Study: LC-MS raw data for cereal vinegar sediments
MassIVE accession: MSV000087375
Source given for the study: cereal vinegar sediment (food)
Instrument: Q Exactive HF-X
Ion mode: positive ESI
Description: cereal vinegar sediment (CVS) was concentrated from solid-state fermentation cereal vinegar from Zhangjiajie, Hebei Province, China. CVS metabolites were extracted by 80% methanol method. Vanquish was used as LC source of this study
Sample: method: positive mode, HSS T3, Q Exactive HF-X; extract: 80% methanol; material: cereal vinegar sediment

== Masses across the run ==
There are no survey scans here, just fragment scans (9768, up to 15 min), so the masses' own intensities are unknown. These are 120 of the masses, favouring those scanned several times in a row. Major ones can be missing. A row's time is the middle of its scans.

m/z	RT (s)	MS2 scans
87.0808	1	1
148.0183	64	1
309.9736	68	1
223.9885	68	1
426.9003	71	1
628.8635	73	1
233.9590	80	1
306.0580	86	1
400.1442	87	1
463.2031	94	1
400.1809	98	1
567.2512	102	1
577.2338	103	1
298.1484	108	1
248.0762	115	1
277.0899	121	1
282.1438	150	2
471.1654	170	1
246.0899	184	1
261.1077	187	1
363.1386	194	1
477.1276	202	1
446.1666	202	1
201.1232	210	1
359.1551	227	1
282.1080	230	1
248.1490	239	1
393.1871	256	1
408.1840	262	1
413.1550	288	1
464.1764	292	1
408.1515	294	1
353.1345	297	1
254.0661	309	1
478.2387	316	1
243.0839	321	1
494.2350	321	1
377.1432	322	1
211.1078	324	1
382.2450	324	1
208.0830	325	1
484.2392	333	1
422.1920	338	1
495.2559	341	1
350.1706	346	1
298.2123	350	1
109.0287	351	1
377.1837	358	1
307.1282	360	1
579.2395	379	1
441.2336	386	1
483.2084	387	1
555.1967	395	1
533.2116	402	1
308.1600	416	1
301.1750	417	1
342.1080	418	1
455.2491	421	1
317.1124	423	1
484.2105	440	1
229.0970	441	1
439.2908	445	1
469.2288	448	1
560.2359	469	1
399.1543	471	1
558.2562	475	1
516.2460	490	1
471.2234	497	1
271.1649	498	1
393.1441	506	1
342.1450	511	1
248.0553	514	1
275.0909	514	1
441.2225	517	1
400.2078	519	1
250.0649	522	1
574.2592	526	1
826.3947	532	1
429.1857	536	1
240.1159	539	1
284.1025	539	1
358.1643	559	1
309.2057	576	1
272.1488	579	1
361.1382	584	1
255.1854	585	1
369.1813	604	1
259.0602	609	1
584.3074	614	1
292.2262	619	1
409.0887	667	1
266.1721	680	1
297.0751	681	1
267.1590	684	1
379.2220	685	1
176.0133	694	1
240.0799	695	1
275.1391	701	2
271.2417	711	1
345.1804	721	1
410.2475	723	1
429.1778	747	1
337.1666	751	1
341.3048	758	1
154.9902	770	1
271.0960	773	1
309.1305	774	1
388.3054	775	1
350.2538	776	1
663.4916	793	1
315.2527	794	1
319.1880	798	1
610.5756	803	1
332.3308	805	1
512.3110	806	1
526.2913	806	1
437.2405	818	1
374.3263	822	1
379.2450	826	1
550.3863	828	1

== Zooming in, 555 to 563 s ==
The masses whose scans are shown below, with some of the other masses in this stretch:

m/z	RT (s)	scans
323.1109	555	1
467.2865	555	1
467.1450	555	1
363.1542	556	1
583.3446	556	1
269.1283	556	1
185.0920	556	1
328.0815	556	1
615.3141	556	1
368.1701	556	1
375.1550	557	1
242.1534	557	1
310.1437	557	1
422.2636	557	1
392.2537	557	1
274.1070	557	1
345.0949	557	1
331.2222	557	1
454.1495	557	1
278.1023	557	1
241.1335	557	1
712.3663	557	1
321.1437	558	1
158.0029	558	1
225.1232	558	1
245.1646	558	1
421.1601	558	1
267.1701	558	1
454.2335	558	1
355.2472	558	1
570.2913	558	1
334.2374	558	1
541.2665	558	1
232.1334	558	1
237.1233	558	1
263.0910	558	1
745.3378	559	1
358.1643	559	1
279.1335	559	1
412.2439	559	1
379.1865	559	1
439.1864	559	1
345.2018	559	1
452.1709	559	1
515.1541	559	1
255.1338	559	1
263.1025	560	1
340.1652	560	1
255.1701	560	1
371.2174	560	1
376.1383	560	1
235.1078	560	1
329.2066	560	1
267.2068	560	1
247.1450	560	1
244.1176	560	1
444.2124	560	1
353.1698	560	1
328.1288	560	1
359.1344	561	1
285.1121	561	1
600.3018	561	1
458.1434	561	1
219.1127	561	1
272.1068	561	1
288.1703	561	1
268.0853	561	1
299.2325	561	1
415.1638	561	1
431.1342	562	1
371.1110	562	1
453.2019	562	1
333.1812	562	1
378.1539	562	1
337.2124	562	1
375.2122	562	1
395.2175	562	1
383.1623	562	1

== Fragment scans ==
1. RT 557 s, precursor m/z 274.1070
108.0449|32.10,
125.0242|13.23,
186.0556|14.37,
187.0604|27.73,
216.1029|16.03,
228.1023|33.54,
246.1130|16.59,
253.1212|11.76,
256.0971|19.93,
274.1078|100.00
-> Ion C15H16NO4+, likely [M+H]+ of C15H15NO4; structure open. (p = 0.80).
Annotated peaks: 108.0449 = C6H6NO+; 125.0242 = C6H5O3+; 186.0556 = C11H8NO2+; 216.1029 = C13H14NO2+; 228.1023 = C14H14NO2+; 246.1130 = C14H16NO3+; 256.0971 = C15H14NO3+; 274.1078 = C15H16NO4+ precursor

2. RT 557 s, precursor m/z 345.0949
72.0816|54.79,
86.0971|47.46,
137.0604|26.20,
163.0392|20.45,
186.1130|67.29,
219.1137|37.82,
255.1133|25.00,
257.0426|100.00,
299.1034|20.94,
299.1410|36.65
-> Fragments with one fitting formula: 137.0604 C8H9O2+, 86.0971 C5H12N+, 72.0816 C4H10N+. Possible markers: 86.0971 (leucine or isoleucine immonium).

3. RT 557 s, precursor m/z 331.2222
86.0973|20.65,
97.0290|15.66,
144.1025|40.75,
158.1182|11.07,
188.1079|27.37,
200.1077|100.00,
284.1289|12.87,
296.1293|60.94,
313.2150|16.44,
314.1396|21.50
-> Tentative composition C16H31N2O5+. A better scan would help confirm this. (p = 0.78).
Annotated peaks: 86.0973 = C5H12N+; 97.0290 = C5H5O2+; 144.1025 = C7H14NO2+; 158.1182 = C8H16NO2+; 200.1077 = C13H14NO+

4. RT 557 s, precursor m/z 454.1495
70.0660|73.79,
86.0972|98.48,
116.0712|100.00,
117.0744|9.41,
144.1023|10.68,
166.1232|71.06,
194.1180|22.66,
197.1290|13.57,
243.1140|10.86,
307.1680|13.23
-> [M+H]+ of C24H23NO8, probably CCOC(=O)c1oc2c(CN3CCCC3C(=O)O)c(O)ccc2c(=O)c1Oc1ccccc1. (p = 0.73).
Chance of each structure for C24H23NO8 [M+H]+: CCOC(=O)c1oc2c(CN3CCCC3C(=O)O)c(O)ccc2c(=O)c1Oc1ccccc1: 0.73; none of these: 0.27
Annotated peaks: 70.0660 = C4H8N+ pyrrolinium (proline/pyrrolidine immonium); 86.0972 = C5H12N+; 116.0712 = C5H10NO2+ (*N1CCCC1C(=O)O); 144.1023 = C7H14NO2+; 166.1232 = C10H16NO+; 194.1180 = C11H16NO2+

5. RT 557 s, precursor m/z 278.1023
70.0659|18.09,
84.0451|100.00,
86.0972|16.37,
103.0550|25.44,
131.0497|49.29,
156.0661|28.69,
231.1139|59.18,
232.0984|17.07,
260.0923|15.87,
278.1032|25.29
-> The ion is C14H16NO5+. (p = 1.00). Likely class: Carboxylic acids and derivatives.
Annotated peaks: 70.0659 = C4H8N+; 84.0451 = C4H6NO+; 103.0550 = C8H7+; 131.0497 = C9H7O+; 156.0661 = C7H10NO3+; 232.0984 = C13H14NO3+; 260.0923 = C14H14NO4+; 278.1032 = C14H16NO5+ precursor

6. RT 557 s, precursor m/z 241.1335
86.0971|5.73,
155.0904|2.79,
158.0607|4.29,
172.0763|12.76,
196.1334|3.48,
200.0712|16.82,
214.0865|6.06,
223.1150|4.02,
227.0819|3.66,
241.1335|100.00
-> Fragments with one fitting formula: 86.0971 C5H12N+. Possible markers: 86.0971 (leucine or isoleucine immonium).

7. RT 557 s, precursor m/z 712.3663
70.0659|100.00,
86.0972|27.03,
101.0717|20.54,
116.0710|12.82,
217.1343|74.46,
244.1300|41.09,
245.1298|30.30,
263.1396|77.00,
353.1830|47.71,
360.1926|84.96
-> Fragments with one fitting formula: 116.0710 C5H10NO2+, 101.0717 C4H9N2O+, 86.0972 C5H12N+, 70.0659 C4H8N+. Possible markers: 86.0972 (leucine or isoleucine immonium), 70.0659 (proline immonium).

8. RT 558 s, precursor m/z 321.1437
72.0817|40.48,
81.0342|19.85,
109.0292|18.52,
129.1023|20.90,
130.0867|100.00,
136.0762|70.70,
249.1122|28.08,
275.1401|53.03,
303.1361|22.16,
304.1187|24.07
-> Ion C16H21N2O5+, likely [M+H]+ of C16H20N2O5; structure open. (p = 0.79).
Annotated peaks: 72.0817 = C4H10N+; 81.0342 = C5H5O+; 109.0292 = C6H5O2+; 129.1023 = C6H13N2O+; 130.0867 = C6H12NO2+; 136.0762 = C8H10NO+; 249.1122 = C14H17O4+; 275.1401 = C15H19N2O3+; 303.1361 = C16H19N2O4+; 304.1187 = C16H18NO5+

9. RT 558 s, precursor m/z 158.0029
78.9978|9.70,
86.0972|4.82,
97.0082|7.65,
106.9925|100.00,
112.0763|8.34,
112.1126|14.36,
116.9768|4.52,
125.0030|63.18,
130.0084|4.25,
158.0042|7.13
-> No annotation.

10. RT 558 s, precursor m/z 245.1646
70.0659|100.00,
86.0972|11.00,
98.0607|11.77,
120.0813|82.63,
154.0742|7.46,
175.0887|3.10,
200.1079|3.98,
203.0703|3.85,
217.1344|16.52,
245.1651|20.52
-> Ion C15H21N2O+, likely [M+H]+ of C15H20N2O; structure open. (p = 0.77).
Annotated peaks: 70.0659 = C4H8N+; 86.0972 = C5H12N+; 98.0607 = C5H8NO+; 120.0813 = C8H10N+; 217.1344 = C13H17N2O+; 245.1651 = C15H21N2O+ precursor

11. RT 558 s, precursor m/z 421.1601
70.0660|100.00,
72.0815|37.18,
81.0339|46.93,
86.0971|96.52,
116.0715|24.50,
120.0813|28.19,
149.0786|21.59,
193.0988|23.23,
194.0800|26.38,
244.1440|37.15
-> Fragments with one fitting formula: 120.0813 C8H10N+, 116.0715 C5H10NO2+, 86.0971 C5H12N+, 81.0339 C5H5O+, 72.0815 C4H10N+. Possible markers: 120.0813 (phenylalanine immonium), 86.0971 (leucine or isoleucine immonium).

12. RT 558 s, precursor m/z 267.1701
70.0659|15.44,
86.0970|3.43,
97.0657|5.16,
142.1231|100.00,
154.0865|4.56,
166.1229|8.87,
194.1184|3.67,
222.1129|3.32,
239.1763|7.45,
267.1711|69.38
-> The ion is C14H23N2O3+. (p = 0.99). Likely class: Carboxylic acids and derivatives.
Annotated peaks: 70.0659 = C4H8N+; 97.0657 = C6H9O+; 142.1231 = C8H16NO+; 154.0865 = C8H12NO2+; 166.1229 = C10H16NO+; 239.1763 = C13H23N2O2+; 267.1711 = C14H23N2O3+ precursor

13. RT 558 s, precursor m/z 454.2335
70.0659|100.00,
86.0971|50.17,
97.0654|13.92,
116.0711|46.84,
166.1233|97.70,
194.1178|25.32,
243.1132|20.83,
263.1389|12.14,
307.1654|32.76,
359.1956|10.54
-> Fragments with one fitting formula: 166.1233 C10H16NO+, 116.0711 C5H10NO2+, 97.0654 C6H9O+, 86.0971 C5H12N+, 70.0659 C4H8N+. Possible markers: 86.0971 (leucine or isoleucine immonium), 70.0659 (proline immonium).

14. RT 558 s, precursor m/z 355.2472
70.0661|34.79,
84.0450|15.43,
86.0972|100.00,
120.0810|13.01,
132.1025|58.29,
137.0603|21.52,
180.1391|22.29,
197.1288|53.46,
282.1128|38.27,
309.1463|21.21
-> Fragments with one fitting formula: 137.0603 C8H9O2+, 132.1025 C6H14NO2+, 120.0810 C8H10N+, 86.0972 C5H12N+, 84.0450 C4H6NO+. Possible markers: 86.0972 (leucine or isoleucine immonium), 84.0450 (glutamate or glutamine fragment).

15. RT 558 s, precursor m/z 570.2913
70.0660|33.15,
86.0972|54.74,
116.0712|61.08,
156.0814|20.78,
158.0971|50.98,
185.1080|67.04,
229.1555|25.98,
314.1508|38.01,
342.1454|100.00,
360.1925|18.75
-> Fragments with one fitting formula: 158.0971 C11H12N+, 156.0814 C11H10N+, 116.0712 C5H10NO2+, 86.0972 C5H12N+, 70.0660 C4H8N+. Possible markers: 70.0660 (proline immonium).

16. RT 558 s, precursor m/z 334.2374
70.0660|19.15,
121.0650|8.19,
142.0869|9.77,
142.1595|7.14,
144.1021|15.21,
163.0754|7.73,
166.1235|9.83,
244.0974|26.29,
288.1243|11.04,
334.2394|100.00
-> Tentative composition C20H32NO3+. (p = 0.72).
Annotated peaks: 70.0660 = C4H8N+; 121.0650 = C8H9O+; 142.0869 = C7H12NO2+; 142.1595 = C9H20N+; 144.1021 = C7H14NO2+; 163.0754 = C10H11O2+; 166.1235 = C10H16NO+; 334.2394 = C20H32NO3+ precursor

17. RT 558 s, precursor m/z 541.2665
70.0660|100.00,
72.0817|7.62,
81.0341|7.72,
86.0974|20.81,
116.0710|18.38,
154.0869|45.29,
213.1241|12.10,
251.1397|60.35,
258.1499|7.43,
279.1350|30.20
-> Tentative composition C28H37N4O7+. This ion alone may not settle the call. (p = 0.51).
Annotated peaks: 70.0660 = C4H8N+; 72.0817 = C4H10N+; 81.0341 = C5H5O+; 86.0974 = C5H12N+; 116.0710 = C5H10NO2+; 154.0869 = C8H12NO2+; 213.1241 = C10H17N2O3+; 251.1397 = C13H19N2O3+; 258.1499 = C16H20NO2+; 279.1350 = C14H19N2O4+

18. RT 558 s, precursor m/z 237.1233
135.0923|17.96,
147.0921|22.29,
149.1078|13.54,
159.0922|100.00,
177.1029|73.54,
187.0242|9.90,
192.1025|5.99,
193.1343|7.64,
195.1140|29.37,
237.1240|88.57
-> The ion is C12H17N2O3+. (p = 1.00).
Annotated peaks: 135.0923 = C8H11N2+; 147.0921 = C9H11N2+; 149.1078 = C9H13N2+; 159.0922 = C10H11N2+; 177.1029 = C10H13N2O+; 192.1025 = C11H14NO2+; 193.1343 = C11H17N2O+; 195.1140 = C10H15N2O2+; 237.1240 = C12H17N2O3+ precursor

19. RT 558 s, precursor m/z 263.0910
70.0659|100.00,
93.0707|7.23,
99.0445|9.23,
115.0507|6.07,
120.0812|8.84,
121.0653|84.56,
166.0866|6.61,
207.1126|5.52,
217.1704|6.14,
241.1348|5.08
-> Fragments with one fitting formula: 121.0653 C8H9O+, 120.0812 C8H10N+, 115.0507 C4H7N2O2+, 99.0445 C5H7O2+, 93.0707 C7H9+, 70.0659 C4H8N+. Possible markers: 70.0659 (proline immonium).

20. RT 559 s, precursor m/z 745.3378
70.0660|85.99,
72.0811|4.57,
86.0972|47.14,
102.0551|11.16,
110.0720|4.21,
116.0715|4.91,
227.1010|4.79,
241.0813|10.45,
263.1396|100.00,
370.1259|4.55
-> Fragments with one fitting formula: 102.0551 C4H8NO2+, 86.0972 C5H12N+. Possible markers: 86.0972 (leucine or isoleucine immonium).

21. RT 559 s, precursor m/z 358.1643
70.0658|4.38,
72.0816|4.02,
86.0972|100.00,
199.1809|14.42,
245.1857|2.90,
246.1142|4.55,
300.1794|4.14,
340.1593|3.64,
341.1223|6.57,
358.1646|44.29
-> Tentative composition C20H24NO5+. This spectrum alone may not be enough to confirm it. (p = 0.57).
Annotated peaks: 70.0658 = C4H8N+; 72.0816 = C4H10N+; 86.0972 = C5H12N+; 246.1142 = C14H16NO3+; 358.1646 = C20H24NO5+ precursor

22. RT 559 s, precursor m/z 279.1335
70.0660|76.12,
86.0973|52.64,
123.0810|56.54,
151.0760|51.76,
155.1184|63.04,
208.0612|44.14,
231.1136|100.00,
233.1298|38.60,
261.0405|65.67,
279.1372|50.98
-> Precursor loses CH2O2 to 233.1298. Fragments with one fitting formula: 155.1184 C8H15N2O+, 151.0760 C9H11O2+, 123.0810 C8H11O+, 86.0973 C5H12N+. Possible markers: 86.0973 (leucine or isoleucine immonium).

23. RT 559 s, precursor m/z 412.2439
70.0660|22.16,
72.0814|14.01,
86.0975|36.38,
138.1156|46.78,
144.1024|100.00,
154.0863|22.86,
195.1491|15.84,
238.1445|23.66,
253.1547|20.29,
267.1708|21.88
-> [M+H]+ of C20H33N3O6; a weak lead is CCCNC(=O)C1OC1C(=O)NC(C(=O)N1CCCC1C(=O)OCC)C(C)CC or something close to it. (p = 0.51).
Chance of each structure for C20H33N3O6 [M+H]+: CCCNC(=O)C1OC1C(=O)NC(C(=O)N1CCCC1C(=O)OCC)C(C)CC: 0.11; none of these: 0.89
Annotated peaks: 70.0660 = C4H8N+; 72.0814 = C4H10N+; 86.0975 = C5H12N+; 144.1024 = C7H14NO2+; 154.0863 = C8H12NO2+; 195.1491 = C11H19N2O+; 238.1445 = C13H20NO3+; 253.1547 = C13H21N2O3+; 267.1708 = C14H23N2O3+

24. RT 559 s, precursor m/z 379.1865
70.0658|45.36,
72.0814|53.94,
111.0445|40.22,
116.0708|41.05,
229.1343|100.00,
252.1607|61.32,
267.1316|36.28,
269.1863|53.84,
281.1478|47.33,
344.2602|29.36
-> Tentative composition C19H27N2O6+. This ion alone may not settle the call. (p = 0.56).
Annotated peaks: 70.0658 = C4H8N+; 72.0814 = C4H10N+; 111.0445 = C6H7O2+; 116.0708 = C5H10NO2+; 229.1343 = C14H17N2O+; 252.1607 = C14H22NO3+

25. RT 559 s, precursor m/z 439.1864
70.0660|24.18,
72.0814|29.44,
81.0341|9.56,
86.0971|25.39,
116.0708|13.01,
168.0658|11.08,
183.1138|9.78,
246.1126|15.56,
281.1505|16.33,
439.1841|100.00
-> Fragments with one fitting formula: 168.0658 C8H10NO3+, 116.0708 C5H10NO2+, 86.0971 C5H12N+, 81.0341 C5H5O+, 72.0814 C4H10N+. Possible markers: 86.0971 (leucine or isoleucine immonium).

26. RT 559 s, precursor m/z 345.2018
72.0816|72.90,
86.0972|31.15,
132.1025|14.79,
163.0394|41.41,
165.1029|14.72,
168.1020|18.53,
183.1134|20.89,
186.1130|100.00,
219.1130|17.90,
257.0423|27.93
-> Ion C16H29N2O6+, likely [M+H]+ of C16H28N2O6; structure open. (p = 0.96). Likely class: Carboxylic acids and derivatives.
Annotated peaks: 72.0816 = C4H10N+; 86.0972 = C5H12N+; 132.1025 = C6H14NO2+; 163.0394 = C9H7O3+; 165.1029 = C9H13N2O+; 168.1020 = C9H14NO2+; 183.1134 = C9H15N2O2+; 186.1130 = C9H16NO3+

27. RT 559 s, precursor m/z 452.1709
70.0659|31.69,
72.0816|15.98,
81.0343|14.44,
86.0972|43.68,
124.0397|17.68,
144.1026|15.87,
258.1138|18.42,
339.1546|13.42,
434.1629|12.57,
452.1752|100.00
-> Precursor loses H2O to 434.1629. Fragments with one fitting formula: 144.1026 C7H14NO2+, 124.0397 C6H6NO2+, 86.0972 C5H12N+, 81.0343 C5H5O+, 72.0816 C4H10N+, 70.0659 C4H8N+. Possible markers: 86.0972 (leucine or isoleucine immonium), 70.0659 (proline immonium).

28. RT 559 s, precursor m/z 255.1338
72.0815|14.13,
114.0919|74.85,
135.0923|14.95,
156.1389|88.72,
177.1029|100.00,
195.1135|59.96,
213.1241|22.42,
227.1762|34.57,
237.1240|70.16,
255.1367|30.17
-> The ion is C12H19N2O4+. (p = 1.00).
Annotated peaks: 72.0815 = C4H10N+; 114.0919 = C6H12NO+; 135.0923 = C8H11N2+; 156.1389 = C9H18NO+; 177.1029 = C10H13N2O+; 195.1135 = C10H15N2O2+; 213.1241 = C10H17N2O3+; 237.1240 = C12H17N2O3+; 255.1367 = C12H19N2O4+ precursor

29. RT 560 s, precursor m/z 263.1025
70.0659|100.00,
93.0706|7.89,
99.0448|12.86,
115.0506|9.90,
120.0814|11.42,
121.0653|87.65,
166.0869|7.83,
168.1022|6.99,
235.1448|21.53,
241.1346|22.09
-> Tentative composition C13H15N2O4+. (p = 0.75).
Annotated peaks: 70.0659 = C4H8N+; 93.0706 = C7H9+; 99.0448 = C5H7O2+; 115.0506 = C4H7N2O2+; 120.0814 = C8H10N+; 121.0653 = C8H9O+; 166.0869 = C9H12NO2+

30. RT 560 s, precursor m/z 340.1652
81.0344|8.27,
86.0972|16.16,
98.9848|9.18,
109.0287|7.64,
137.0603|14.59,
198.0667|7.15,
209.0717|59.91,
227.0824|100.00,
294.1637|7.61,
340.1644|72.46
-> Candidate ion formulas, none certain: C19H22N3O3+ 0.94. Top candidate: [M+H]+ of C19H21N3O3. Assuming C19H22N3O3+: assigned ions: 227.0824 C13H11N2O2+, 209.0717 C13H9N2O+, 198.0667 C11H8N3O+, 137.0603 C8H9O2+, 109.0287 C6H5O2+, 86.0972 C5H12N+, 81.0344 C5H5O+.

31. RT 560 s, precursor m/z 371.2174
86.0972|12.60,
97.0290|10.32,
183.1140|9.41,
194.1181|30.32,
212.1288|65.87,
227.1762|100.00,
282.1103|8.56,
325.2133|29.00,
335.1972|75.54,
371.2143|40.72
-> The ion is C18H31N2O6+. (p = 0.99).
Annotated peaks: 86.0972 = C5H12N+; 97.0290 = C5H5O2+; 183.1140 = C9H15N2O2+; 194.1181 = C11H16NO2+; 212.1288 = C11H18NO3+; 227.1762 = C12H23N2O2+; 325.2133 = C17H29N2O4+; 335.1972 = C18H27N2O4+

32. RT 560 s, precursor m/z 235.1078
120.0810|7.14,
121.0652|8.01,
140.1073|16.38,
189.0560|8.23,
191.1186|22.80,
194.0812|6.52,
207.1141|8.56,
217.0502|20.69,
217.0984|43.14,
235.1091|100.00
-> The ion is C12H15N2O3+. (p = 0.99).
Annotated peaks: 120.0810 = C8H10N+; 121.0652 = C8H9O+; 189.0560 = C11H9O3+; 191.1186 = C11H15N2O+; 194.0812 = C10H12NO3+; 207.1141 = C11H15N2O2+; 217.0984 = C12H13N2O2+; 235.1091 = C12H15N2O3+ precursor

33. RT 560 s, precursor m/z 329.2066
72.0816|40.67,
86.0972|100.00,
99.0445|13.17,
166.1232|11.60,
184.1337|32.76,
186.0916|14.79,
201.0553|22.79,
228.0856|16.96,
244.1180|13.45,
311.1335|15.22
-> Ion C16H29N2O5+, likely [M+H]+ of C16H28N2O5; structure open. (p = 0.95). Likely class: Carboxylic acids and derivatives.
Annotated peaks: 72.0816 = C4H10N+; 86.0972 = C5H12N+; 99.0445 = C5H7O2+; 166.1232 = C10H16NO+; 184.1337 = C10H18NO2+; 244.1180 = C11H18NO5+

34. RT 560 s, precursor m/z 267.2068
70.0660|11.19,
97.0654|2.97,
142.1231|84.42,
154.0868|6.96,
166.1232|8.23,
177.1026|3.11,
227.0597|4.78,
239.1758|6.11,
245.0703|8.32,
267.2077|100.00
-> The ion is C15H27N2O2+. (p = 0.98).
Annotated peaks: 70.0660 = C4H8N+; 142.1231 = C8H16NO+; 154.0868 = C8H12NO2+; 166.1232 = C10H16NO+; 239.1758 = C13H23N2O2+; 267.2077 = C15H27N2O2+ precursor

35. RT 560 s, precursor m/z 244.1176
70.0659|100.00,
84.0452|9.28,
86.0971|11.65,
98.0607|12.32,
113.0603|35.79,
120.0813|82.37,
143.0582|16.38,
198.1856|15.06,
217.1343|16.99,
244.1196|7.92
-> Ion C11H18NO5+, likely [M+H]+ of C11H17NO5; structure open. (p = 0.86). Likely class: Carboxylic acids and derivatives.
Annotated peaks: 70.0659 = C4H8N+; 84.0452 = C4H6NO+; 86.0971 = C5H12N+; 98.0607 = C5H8NO+; 113.0603 = C6H9O2+; 120.0813 = C8H10N+; 244.1196 = C11H18NO5+ precursor

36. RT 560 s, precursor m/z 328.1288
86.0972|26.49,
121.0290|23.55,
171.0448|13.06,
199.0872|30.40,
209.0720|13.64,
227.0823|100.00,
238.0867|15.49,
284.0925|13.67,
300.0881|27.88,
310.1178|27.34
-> Tentative composition C17H18N3O4+. (p = 0.72).
Annotated peaks: 86.0972 = C5H12N+; 121.0290 = C7H5O2+; 171.0448 = C11H7O2+; 199.0872 = C12H11N2O+; 209.0720 = C13H9N2O+; 227.0823 = C13H11N2O2+; 238.0867 = C15H12NO2+; 284.0925 = C16H14NO4+

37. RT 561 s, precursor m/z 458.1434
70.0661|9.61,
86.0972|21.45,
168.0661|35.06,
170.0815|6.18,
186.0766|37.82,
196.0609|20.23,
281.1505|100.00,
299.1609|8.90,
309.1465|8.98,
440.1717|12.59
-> Fragments with one fitting formula: 170.0815 C8H12NO3+, 168.0661 C8H10NO3+, 86.0972 C5H12N+. Possible markers: 86.0972 (leucine or isoleucine immonium).

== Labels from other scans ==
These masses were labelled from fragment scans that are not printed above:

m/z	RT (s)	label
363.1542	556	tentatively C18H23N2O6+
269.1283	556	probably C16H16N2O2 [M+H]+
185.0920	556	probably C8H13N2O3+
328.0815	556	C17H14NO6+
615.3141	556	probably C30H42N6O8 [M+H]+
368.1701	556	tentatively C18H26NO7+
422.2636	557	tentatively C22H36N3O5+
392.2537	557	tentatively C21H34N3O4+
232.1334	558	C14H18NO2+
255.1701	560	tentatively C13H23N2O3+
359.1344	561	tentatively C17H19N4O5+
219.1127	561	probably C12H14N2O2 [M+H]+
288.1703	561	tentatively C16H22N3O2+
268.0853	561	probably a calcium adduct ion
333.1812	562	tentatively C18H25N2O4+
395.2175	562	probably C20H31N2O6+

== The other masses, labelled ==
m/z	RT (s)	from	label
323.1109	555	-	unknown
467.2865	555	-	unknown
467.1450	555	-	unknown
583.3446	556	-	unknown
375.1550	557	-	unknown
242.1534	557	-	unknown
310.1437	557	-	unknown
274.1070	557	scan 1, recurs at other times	probably C15H15NO4 [M+H]+ (perhaps background, or a peak's tail)
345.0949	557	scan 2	unknown
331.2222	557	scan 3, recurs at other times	tentatively C16H31N2O5+ (perhaps background, or a peak's tail)
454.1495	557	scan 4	likely CCOC(=O)c1oc2c(CN3CCCC3C(=O)O)c(O)ccc2c(=O)c1Oc1ccccc1, C24H23NO8 [M+H]+
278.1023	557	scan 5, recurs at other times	C14H16NO5+ (perhaps background, or a peak's tail)
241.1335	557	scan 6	unknown
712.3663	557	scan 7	unknown
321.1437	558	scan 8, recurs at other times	probably C16H20N2O5 [M+H]+ (perhaps background, or a peak's tail)
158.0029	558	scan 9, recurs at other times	unknown (perhaps background, or a peak's tail)
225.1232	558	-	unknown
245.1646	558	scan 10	probably C15H20N2O [M+H]+
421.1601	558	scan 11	unknown
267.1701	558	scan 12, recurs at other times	C14H23N2O3+ (perhaps background, or a peak's tail)
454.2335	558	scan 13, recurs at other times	unknown (perhaps background, or a peak's tail)
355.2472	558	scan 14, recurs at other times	unknown (perhaps background, or a peak's tail)
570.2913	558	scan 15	unknown
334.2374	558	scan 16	tentatively C20H32NO3+
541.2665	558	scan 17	tentatively C28H37N4O7+
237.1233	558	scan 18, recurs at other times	C12H17N2O3+ (perhaps background, or a peak's tail)
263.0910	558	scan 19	unknown
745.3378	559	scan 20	unknown
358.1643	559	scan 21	tentatively C20H24NO5+
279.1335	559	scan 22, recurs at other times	unknown (perhaps background, or a peak's tail)
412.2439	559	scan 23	tentatively CCCNC(=O)C1OC1C(=O)NC(C(=O)N1CCCC1C(=O)OCC)C(C)CC or an isomer, C20H33N3O6 [M+H]+
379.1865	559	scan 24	tentatively C19H27N2O6+
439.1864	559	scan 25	unknown
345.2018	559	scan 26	probably C16H28N2O6 [M+H]+
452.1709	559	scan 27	unknown
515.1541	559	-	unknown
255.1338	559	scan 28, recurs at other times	C12H19N2O4+ (perhaps background, or a peak's tail)
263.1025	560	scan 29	tentatively C13H15N2O4+
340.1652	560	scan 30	unknown
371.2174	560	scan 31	C18H31N2O6+
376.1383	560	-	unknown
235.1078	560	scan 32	C12H15N2O3+
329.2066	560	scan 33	probably C16H28N2O5 [M+H]+
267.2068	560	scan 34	C15H27N2O2+
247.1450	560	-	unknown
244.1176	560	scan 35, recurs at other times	probably C11H17NO5 [M+H]+ (perhaps background, or a peak's tail)
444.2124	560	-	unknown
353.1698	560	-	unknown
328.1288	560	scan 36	tentatively C17H18N3O4+
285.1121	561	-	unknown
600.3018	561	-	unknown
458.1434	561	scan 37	unknown
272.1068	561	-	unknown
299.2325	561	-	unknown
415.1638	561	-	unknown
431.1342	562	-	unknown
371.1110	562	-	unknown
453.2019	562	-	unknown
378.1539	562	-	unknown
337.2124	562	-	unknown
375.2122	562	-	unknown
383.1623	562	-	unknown